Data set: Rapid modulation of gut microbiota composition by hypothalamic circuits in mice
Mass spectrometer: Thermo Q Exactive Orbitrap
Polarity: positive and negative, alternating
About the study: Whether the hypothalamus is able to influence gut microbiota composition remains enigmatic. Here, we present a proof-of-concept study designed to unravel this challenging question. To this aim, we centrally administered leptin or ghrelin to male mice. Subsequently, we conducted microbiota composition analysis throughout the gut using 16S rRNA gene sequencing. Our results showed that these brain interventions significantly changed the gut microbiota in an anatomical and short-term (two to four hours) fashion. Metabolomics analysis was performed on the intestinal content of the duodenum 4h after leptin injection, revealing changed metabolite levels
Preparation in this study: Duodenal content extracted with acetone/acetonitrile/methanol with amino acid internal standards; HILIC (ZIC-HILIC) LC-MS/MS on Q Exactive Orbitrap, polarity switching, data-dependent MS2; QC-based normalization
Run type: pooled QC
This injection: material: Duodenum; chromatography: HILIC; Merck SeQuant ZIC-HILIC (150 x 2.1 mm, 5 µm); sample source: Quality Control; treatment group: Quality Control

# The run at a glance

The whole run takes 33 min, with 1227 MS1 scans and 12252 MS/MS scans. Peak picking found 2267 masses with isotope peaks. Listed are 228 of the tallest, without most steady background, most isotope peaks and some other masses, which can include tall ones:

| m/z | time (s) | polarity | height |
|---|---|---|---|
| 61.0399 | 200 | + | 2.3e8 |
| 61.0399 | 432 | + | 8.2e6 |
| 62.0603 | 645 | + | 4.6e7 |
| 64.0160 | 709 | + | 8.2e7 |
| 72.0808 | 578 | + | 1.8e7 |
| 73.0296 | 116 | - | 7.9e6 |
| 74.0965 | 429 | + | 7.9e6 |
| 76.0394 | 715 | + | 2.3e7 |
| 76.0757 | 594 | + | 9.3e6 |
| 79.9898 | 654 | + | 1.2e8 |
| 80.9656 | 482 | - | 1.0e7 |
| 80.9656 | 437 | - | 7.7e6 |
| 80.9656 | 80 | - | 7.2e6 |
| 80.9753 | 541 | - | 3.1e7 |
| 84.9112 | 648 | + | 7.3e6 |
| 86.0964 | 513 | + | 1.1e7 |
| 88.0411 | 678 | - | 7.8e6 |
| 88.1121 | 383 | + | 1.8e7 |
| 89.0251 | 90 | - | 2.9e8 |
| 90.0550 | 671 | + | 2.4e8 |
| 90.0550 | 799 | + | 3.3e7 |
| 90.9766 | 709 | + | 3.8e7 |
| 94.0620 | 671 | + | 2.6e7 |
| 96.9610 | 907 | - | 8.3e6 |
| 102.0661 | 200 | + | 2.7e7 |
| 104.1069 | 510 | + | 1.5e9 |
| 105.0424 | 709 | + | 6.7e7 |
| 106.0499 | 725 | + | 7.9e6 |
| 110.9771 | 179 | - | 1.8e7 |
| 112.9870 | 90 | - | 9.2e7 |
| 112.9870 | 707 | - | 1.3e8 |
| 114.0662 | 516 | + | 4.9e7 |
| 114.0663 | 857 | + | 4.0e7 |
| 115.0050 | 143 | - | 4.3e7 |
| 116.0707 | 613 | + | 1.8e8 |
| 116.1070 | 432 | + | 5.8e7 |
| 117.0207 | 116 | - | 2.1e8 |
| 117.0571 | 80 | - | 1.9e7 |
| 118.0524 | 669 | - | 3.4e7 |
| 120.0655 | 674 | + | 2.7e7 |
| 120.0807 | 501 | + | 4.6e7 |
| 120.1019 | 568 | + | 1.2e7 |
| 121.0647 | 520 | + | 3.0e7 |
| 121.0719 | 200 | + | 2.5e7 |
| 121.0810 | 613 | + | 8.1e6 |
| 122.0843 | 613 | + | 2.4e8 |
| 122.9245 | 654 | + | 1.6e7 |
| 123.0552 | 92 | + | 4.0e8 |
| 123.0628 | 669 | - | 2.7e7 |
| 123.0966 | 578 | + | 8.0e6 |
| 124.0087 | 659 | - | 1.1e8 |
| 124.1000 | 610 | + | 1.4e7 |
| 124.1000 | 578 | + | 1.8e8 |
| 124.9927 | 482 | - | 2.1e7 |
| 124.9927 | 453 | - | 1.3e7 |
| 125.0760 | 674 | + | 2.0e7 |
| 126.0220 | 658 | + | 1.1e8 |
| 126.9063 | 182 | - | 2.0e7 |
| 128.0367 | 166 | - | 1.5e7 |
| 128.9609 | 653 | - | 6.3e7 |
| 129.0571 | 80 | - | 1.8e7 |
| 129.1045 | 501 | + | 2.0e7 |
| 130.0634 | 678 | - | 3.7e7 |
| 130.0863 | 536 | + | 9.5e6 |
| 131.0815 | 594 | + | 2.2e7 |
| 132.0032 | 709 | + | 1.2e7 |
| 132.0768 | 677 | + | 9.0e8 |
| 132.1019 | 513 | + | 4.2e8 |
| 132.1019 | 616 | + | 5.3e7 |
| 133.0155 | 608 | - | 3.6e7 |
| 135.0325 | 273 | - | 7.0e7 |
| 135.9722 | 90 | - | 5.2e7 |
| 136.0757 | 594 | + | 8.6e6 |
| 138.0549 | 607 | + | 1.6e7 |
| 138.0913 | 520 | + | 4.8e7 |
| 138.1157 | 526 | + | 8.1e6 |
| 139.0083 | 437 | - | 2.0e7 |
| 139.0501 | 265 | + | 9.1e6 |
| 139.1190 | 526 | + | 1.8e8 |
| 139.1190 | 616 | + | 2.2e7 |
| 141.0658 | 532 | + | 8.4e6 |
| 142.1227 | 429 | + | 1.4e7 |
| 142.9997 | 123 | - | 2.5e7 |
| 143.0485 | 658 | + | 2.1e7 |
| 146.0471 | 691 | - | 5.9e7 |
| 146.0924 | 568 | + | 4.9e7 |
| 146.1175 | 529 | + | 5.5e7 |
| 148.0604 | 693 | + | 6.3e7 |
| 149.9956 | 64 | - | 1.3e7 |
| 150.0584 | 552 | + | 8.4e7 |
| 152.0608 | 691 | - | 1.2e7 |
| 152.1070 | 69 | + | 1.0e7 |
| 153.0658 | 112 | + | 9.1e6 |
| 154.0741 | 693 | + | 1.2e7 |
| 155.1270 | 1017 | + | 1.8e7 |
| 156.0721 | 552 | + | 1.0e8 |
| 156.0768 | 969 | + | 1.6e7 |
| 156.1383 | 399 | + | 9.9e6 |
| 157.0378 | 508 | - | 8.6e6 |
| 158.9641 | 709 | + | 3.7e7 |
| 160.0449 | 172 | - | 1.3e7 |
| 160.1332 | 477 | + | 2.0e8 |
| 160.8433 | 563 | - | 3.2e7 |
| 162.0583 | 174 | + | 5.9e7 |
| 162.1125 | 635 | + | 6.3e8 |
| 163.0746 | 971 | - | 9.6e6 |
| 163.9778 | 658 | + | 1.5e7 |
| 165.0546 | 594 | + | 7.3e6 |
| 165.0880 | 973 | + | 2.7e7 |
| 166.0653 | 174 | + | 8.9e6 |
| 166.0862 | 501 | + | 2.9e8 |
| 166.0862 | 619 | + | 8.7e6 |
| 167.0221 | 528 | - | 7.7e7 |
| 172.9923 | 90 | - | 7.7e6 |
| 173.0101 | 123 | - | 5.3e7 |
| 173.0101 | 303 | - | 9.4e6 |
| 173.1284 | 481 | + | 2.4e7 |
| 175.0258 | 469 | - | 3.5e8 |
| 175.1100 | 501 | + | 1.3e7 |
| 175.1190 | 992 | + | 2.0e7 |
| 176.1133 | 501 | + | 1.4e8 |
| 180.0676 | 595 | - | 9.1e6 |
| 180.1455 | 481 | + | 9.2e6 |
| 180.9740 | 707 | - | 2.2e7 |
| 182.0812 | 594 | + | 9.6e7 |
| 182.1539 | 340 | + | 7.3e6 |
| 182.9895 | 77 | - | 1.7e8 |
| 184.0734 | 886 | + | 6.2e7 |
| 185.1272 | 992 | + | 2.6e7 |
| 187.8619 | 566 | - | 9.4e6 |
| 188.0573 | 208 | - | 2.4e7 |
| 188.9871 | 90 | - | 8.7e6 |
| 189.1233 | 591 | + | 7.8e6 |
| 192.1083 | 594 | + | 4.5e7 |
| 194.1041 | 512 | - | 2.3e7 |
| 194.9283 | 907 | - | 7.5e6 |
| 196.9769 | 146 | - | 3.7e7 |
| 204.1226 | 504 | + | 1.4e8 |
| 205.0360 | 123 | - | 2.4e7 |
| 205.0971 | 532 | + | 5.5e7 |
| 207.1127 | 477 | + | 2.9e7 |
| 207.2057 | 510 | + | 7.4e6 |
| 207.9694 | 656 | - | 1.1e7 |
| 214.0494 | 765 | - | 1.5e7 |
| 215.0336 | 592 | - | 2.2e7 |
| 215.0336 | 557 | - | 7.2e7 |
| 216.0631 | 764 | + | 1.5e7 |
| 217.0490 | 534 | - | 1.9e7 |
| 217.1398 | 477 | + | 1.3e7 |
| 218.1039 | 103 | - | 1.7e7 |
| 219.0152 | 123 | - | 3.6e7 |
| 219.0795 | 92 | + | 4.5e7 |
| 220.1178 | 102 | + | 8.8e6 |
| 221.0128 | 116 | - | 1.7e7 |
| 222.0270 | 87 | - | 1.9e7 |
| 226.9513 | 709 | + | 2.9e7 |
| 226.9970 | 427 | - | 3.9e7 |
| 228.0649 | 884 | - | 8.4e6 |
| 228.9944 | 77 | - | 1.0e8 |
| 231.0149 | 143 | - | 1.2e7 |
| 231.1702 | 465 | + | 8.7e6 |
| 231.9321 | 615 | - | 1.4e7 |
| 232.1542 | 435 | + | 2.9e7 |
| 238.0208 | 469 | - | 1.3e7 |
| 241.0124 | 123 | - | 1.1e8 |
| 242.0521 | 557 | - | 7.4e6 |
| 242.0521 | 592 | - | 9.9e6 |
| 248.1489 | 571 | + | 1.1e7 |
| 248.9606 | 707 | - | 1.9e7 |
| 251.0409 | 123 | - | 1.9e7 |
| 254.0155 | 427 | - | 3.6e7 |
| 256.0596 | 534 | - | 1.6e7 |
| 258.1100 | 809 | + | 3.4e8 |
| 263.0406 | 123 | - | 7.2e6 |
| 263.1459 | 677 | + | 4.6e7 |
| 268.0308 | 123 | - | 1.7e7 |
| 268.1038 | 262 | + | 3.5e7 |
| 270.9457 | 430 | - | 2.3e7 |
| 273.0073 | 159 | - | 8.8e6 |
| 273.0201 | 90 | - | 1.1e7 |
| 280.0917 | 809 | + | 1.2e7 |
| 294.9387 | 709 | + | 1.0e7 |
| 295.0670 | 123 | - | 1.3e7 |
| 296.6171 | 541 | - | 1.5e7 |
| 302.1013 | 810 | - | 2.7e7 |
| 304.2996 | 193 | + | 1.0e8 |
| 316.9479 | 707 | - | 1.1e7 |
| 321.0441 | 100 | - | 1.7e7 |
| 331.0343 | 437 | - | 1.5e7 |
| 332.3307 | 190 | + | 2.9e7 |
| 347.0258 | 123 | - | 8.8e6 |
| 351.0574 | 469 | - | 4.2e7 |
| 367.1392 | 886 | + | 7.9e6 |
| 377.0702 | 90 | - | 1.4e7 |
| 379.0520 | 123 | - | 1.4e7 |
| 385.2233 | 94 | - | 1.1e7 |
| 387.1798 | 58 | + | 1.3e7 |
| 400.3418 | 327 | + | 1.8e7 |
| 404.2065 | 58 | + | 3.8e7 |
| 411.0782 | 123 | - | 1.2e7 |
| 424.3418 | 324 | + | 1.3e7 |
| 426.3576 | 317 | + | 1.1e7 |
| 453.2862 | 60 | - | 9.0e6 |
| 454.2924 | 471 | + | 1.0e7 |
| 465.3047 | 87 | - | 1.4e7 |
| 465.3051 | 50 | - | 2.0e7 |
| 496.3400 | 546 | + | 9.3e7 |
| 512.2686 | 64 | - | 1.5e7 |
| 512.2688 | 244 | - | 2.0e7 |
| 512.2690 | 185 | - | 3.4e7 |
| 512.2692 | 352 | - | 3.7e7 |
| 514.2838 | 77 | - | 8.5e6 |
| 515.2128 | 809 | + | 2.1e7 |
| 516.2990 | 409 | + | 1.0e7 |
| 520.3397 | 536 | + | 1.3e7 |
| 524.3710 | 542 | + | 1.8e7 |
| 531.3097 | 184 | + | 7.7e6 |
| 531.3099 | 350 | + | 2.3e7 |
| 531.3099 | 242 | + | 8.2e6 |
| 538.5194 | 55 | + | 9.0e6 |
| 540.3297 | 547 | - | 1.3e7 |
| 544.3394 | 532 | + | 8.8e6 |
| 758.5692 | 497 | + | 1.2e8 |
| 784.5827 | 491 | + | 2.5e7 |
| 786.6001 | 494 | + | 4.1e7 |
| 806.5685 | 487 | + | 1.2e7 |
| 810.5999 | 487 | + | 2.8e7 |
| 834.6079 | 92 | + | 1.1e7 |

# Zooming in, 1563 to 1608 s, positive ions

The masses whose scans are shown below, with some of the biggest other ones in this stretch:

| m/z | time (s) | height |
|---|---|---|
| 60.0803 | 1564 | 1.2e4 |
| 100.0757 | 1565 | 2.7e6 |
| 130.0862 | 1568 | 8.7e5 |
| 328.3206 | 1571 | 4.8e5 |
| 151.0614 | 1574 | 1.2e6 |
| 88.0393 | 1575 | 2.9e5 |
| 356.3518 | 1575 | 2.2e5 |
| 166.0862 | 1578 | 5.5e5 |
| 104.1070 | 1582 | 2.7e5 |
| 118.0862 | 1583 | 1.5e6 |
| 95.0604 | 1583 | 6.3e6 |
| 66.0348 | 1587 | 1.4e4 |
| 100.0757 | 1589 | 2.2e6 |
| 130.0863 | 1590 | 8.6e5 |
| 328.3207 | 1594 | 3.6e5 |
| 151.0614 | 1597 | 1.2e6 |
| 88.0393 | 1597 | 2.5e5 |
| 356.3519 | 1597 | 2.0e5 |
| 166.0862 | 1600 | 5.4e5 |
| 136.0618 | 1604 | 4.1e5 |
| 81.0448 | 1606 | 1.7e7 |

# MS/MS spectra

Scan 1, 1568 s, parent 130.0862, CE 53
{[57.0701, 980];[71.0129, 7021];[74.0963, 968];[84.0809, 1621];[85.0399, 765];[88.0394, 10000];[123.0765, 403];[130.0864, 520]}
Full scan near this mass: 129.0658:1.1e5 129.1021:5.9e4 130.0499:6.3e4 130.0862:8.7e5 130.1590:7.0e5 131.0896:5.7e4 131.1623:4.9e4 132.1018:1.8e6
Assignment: Ion C6H12NO2+, likely [M+H]+ of C6H11NO2; structure open.
Structure candidates for C6H11NO2 [M+H]+, most likely first: CC(C)NC(=O)C=CO (in silico) (0.09); 3-propoxyprop-2-enamide, CCCOC=CC(N)=O (0.03); 3-hydroxy-N-propylprop-2-enamide, CCCNC(=O)C=CO (0.03); not listed (0.85)
Peak formulas, by exact mass: 57.0701 = C4H9+; 71.0129 = C3H3O2+; 74.0963 = C4H12N+; 84.0809 = C5H10N+; 88.0394 = C3H6NO2+; 130.0864 = precursor

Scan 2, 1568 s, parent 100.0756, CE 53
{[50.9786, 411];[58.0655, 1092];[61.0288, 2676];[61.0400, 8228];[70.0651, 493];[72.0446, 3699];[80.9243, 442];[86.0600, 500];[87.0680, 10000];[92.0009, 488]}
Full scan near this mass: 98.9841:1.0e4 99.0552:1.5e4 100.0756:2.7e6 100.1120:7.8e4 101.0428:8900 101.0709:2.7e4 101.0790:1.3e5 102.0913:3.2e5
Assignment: Composition C5H10NO+; not identified further.
Peak formulas, by exact mass: 58.0655 = C3H8N+; 70.0651 = C4H8N+; 72.0446 = C3H6NO+; 86.0600 = C4H8NO+

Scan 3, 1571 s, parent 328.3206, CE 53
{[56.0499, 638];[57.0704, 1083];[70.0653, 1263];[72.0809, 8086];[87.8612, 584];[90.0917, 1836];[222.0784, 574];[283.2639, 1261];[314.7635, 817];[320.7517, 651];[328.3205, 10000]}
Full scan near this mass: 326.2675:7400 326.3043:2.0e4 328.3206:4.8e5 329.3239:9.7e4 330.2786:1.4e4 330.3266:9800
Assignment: Ion C20H42NO2+, likely [M+H]+ of C20H41NO2; structure open.
Structure candidates for C20H41NO2 [M+H]+, most likely first: 2-(dimethylamino)ethyl hexadecanoate, CCCCCCCCCCCCCCCC(=O)OCCN(C)C (0.16); 1-(dimethylamino)ethyl hexadecanoate, CCCCCCCCCCCCCCCC(=O)OC(C)N(C)C (0.09); not listed (0.75)
Peak formulas, by exact mass: 56.0499 = C3H6N+; 57.0704 = C4H9+; 70.0653 = C4H8N+; 72.0809 = C4H10N+; 90.0917 = C4H12NO+; 283.2639 = C18H35O2+; 328.3205 = precursor

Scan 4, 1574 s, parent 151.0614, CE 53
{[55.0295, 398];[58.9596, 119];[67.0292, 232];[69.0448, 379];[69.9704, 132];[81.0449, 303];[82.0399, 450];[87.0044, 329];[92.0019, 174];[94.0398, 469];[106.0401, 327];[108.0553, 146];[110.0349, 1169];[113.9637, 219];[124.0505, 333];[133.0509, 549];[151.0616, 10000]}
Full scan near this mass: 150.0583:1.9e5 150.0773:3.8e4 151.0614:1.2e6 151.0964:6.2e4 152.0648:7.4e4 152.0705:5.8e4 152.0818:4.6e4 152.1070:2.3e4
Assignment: Composition C6H7N4O+; not identified further. Likely class: Imidazopyrimidines.
Peak formulas, by exact mass: 55.0295 = C2H3N2+; 67.0292 = C3H3N2+; 69.0448 = C3H5N2+; 81.0449 = C4H5N2+; 82.0399 = C3H4N3+; 94.0398 = C4H4N3+; 106.0401 = C5H4N3+; 108.0553 = C5H6N3+; 110.0349 = C4H4N3O+; 124.0505 = C5H6N3O+; 133.0509 = C6H5N4+; 151.0616 = precursor

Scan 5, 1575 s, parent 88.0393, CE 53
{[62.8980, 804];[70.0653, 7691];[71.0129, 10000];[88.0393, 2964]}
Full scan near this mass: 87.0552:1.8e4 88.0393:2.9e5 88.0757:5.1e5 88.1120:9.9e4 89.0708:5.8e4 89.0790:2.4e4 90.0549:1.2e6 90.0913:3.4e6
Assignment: Composition C3H6NO2+; not identified further.
Peak formulas, by exact mass: 71.0129 = C3H3O2+; 88.0393 = precursor

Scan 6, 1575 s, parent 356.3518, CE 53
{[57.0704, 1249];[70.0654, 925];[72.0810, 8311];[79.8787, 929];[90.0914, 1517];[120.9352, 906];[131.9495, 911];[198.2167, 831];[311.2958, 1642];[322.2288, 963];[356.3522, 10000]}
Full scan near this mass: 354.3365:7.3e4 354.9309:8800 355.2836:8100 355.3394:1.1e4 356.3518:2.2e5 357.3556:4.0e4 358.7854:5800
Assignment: Ion C22H46NO2+, likely [M+H]+ of C22H45NO2; structure open.
Structure candidates for C22H45NO2 [M+H]+, most likely first: 2-(dimethylamino)ethyl octadecanoate, CCCCCCCCCCCCCCCCCC(=O)OCCN(C)C (0.28); 1-(dimethylamino)ethyl octadecanoate, CCCCCCCCCCCCCCCCCC(=O)OC(C)N(C)C (0.04); not listed (0.68)
Peak formulas, by exact mass: 57.0704 = C4H9+; 70.0654 = C4H8N+; 72.0810 = C4H10N+; 90.0914 = C4H12NO+; 311.2958 = C20H39O2+; 356.3522 = precursor

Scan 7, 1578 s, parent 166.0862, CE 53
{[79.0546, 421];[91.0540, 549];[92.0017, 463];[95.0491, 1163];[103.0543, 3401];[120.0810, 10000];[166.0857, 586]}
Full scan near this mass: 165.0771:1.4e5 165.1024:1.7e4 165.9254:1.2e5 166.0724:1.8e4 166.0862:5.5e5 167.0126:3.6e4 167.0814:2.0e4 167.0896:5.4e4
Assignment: Neutral formula C9H11NO2 ([M+H]+); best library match Phenylalanine, SMILES NC(Cc1ccccc1)C(=O)O. Class: Organic acids and derivatives / Carboxylic acids and derivatives.
Peak formulas, by exact mass: 79.0546 = C6H7+; 91.0540 = C7H7+ benzyl/tropylium; 95.0491 = C6H7O+; 103.0543 = C8H7+; 120.0810 = C8H10N+ phenylalanine immonium; 166.0857 = precursor

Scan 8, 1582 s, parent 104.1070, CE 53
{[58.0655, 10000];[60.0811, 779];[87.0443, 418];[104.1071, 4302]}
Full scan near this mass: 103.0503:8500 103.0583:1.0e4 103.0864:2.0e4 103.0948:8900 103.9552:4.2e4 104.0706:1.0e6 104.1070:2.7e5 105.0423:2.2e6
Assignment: Composition C5H14NO+; not identified further. Likely class: Organonitrogen compounds.
Peak formulas, by exact mass: 58.0655 = C3H8N+; 60.0811 = C3H10N+; 104.1071 = precursor

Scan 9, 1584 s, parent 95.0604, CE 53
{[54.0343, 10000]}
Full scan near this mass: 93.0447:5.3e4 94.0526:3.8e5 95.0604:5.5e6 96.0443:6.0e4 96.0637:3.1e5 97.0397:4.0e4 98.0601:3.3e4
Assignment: Composition C5H7N2+; not identified further.
Peak formulas, by exact mass: 54.0343 = C3H4N+

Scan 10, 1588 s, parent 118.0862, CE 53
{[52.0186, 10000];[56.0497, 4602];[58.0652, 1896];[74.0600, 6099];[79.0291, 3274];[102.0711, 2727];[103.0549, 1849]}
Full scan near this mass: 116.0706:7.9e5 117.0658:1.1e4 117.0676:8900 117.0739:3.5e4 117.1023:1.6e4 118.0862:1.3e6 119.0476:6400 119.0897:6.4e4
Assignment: Composition C5H12NO2+; not identified further.
Peak formulas, by exact mass: 52.0186 = C3H2N+; 56.0497 = C3H6N+; 58.0652 = C3H8N+; 74.0600 = C3H8NO+

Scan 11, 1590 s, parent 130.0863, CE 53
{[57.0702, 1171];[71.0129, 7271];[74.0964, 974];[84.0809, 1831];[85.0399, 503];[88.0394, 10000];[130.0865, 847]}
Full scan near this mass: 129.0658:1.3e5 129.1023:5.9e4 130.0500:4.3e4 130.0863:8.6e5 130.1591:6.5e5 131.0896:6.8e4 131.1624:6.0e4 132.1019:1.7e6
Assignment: Ion C6H12NO2+, likely [M+H]+ of C6H11NO2; structure open.
Structure candidates for C6H11NO2 [M+H]+, most likely first: CC(C)NC(=O)C=CO (in silico) (0.09); 3-propoxyprop-2-enamide, CCCOC=CC(N)=O (0.03); 3-hydroxy-N-propylprop-2-enamide, CCCNC(=O)C=CO (0.03); not listed (0.85)
Peak formulas, by exact mass: 57.0702 = C4H9+; 71.0129 = C3H3O2+; 74.0964 = C4H12N+; 84.0809 = C5H10N+; 88.0394 = C3H6NO2+; 130.0865 = precursor

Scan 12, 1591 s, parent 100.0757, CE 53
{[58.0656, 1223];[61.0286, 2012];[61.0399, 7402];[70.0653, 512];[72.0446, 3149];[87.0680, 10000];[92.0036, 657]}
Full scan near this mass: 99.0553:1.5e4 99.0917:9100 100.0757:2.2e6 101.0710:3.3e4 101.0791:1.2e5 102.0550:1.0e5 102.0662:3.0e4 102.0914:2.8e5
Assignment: Composition C5H10NO+; not identified further.
Peak formulas, by exact mass: 58.0656 = C3H8N+; 70.0653 = C4H8N+; 72.0446 = C3H6NO+

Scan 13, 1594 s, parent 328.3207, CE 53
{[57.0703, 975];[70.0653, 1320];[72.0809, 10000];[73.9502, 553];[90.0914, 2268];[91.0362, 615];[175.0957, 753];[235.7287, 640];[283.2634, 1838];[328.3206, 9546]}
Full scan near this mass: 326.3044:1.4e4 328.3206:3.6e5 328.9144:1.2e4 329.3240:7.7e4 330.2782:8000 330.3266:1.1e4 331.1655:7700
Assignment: Ion C20H42NO2+, likely [M+H]+ of C20H41NO2; structure open.
Structure candidates for C20H41NO2 [M+H]+, most likely first: 2-(dimethylamino)ethyl hexadecanoate, CCCCCCCCCCCCCCCC(=O)OCCN(C)C (0.16); 1-(dimethylamino)ethyl hexadecanoate, CCCCCCCCCCCCCCCC(=O)OC(C)N(C)C (0.09); not listed (0.75)
Peak formulas, by exact mass: 57.0703 = C4H9+; 70.0653 = C4H8N+; 72.0809 = C4H10N+; 90.0914 = C4H12NO+; 283.2634 = C18H35O2+; 328.3206 = precursor

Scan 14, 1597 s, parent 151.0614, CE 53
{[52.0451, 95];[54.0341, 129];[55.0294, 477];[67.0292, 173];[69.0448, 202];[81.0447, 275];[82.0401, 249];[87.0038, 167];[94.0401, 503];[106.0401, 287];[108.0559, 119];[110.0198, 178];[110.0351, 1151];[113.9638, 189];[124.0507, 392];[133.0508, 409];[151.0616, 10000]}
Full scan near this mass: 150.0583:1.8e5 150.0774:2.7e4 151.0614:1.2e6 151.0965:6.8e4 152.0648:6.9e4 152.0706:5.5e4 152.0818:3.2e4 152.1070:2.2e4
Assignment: Composition C6H7N4O+; not identified further. Likely class: Imidazopyrimidines.
Peak formulas, by exact mass: 54.0341 = C3H4N+; 55.0294 = C2H3N2+; 67.0292 = C3H3N2+; 69.0448 = C3H5N2+; 81.0447 = C4H5N2+; 82.0401 = C3H4N3+; 94.0401 = C4H4N3+; 106.0401 = C5H4N3+; 108.0559 = C5H6N3+; 110.0351 = C4H4N3O+; 124.0507 = C5H6N3O+; 133.0508 = C6H5N4+; 151.0616 = precursor

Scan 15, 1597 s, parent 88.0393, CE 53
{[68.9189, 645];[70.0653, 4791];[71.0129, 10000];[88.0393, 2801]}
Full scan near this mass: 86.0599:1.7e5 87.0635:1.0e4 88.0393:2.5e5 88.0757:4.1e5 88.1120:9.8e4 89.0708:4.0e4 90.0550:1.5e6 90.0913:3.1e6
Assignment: Composition C3H6NO2+; not identified further.
Peak formulas, by exact mass: 71.0129 = C3H3O2+; 88.0393 = precursor

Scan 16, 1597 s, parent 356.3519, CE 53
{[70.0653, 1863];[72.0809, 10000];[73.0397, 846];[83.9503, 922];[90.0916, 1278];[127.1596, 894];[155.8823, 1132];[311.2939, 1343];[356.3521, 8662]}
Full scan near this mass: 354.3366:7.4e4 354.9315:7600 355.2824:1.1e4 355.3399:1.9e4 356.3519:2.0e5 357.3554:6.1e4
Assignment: Ion C22H46NO2+, likely [M+H]+ of C22H45NO2; structure open. Likely class: Fatty Acyls.
Structure candidates for C22H45NO2 [M+H]+, most likely first: 2-(dimethylamino)ethyl octadecanoate, CCCCCCCCCCCCCCCCCC(=O)OCCN(C)C (0.28); 1-(dimethylamino)ethyl octadecanoate, CCCCCCCCCCCCCCCCCC(=O)OC(C)N(C)C (0.04); not listed (0.68)
Peak formulas, by exact mass: 70.0653 = C4H8N+; 72.0809 = C4H10N+; 90.0916 = C4H12NO+; 311.2939 = C20H39O2+; 356.3521 = precursor

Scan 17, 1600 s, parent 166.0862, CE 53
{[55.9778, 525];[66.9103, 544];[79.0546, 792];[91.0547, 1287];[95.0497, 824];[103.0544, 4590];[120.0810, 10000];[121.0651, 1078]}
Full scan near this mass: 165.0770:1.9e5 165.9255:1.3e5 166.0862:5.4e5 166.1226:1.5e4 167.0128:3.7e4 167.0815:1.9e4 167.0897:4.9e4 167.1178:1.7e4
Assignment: [M+H]+, C9H11NO2, NC(Cc1ccccc1)C(=O)O, Phenylalanine [level 2].
Peak formulas, by exact mass: 79.0546 = C6H7+; 91.0547 = C7H7+ benzyl/tropylium; 95.0497 = C6H7O+; 103.0544 = C8H7+; 120.0810 = C8H10N+ phenylalanine immonium

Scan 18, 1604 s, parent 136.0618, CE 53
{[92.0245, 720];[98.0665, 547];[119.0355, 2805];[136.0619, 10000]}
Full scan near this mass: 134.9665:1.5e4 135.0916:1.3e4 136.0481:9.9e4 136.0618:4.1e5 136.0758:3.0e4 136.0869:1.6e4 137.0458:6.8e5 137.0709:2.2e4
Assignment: Composition C5H6N5+; not identified further.
Peak formulas, by exact mass: 92.0245 = C4H2N3+; 119.0355 = C5H3N4+; 136.0619 = precursor

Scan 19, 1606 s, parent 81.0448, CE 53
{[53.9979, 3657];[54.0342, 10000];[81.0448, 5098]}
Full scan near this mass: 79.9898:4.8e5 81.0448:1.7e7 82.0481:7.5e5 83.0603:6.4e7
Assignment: Ion C4H5N2+, likely [M+H]+ of C4H4N2; structure open.
Peak formulas, by exact mass: 54.0342 = C3H4N+; 81.0448 = precursor

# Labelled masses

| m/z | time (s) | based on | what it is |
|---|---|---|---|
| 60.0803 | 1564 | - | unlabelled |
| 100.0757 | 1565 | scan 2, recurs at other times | C5H10NO+ (perhaps background, or a peak's tail) |
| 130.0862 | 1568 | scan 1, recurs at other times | probably C6H11NO2 [M+H]+ (perhaps background, or a peak's tail) |
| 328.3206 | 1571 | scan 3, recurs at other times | probably C20H41NO2 [M+H]+ (perhaps background, or a peak's tail) |
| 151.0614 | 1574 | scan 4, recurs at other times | C6H7N4O+ (perhaps background, or a peak's tail) |
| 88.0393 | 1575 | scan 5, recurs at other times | C3H6NO2+ (perhaps background, or a peak's tail) |
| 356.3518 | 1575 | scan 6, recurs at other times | probably C22H45NO2 [M+H]+ (perhaps background, or a peak's tail) |
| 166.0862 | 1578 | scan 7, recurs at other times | putatively Phenylalanine, C9H11NO2 [M+H]+ (perhaps background, or a peak's tail) |
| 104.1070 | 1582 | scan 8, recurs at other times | C5H14NO+ (perhaps background, or a peak's tail) |
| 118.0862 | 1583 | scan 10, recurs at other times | C5H12NO2+ (perhaps background, or a peak's tail) |
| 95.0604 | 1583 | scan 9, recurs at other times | C5H7N2+ (perhaps background, or a peak's tail) |
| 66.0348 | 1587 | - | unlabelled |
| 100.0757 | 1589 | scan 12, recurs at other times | C5H10NO+ (perhaps background, or a peak's tail) |
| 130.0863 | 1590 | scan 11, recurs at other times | probably C6H11NO2 [M+H]+ (perhaps background, or a peak's tail) |
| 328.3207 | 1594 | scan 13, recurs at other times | probably C20H41NO2 [M+H]+ (perhaps background, or a peak's tail) |
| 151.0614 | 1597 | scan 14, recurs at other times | C6H7N4O+ (perhaps background, or a peak's tail) |
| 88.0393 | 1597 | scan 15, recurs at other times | C3H6NO2+ (perhaps background, or a peak's tail) |
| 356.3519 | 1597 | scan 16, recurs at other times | probably C22H45NO2 [M+H]+ (perhaps background, or a peak's tail) |
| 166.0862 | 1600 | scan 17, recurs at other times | putatively Phenylalanine, C9H11NO2 [M+H]+ (perhaps background, or a peak's tail) |
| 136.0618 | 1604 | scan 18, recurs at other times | C5H6N5+ (perhaps background, or a peak's tail) |
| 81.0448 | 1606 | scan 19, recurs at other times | probably C4H4N2 [M+H]+ (perhaps background, or a peak's tail) |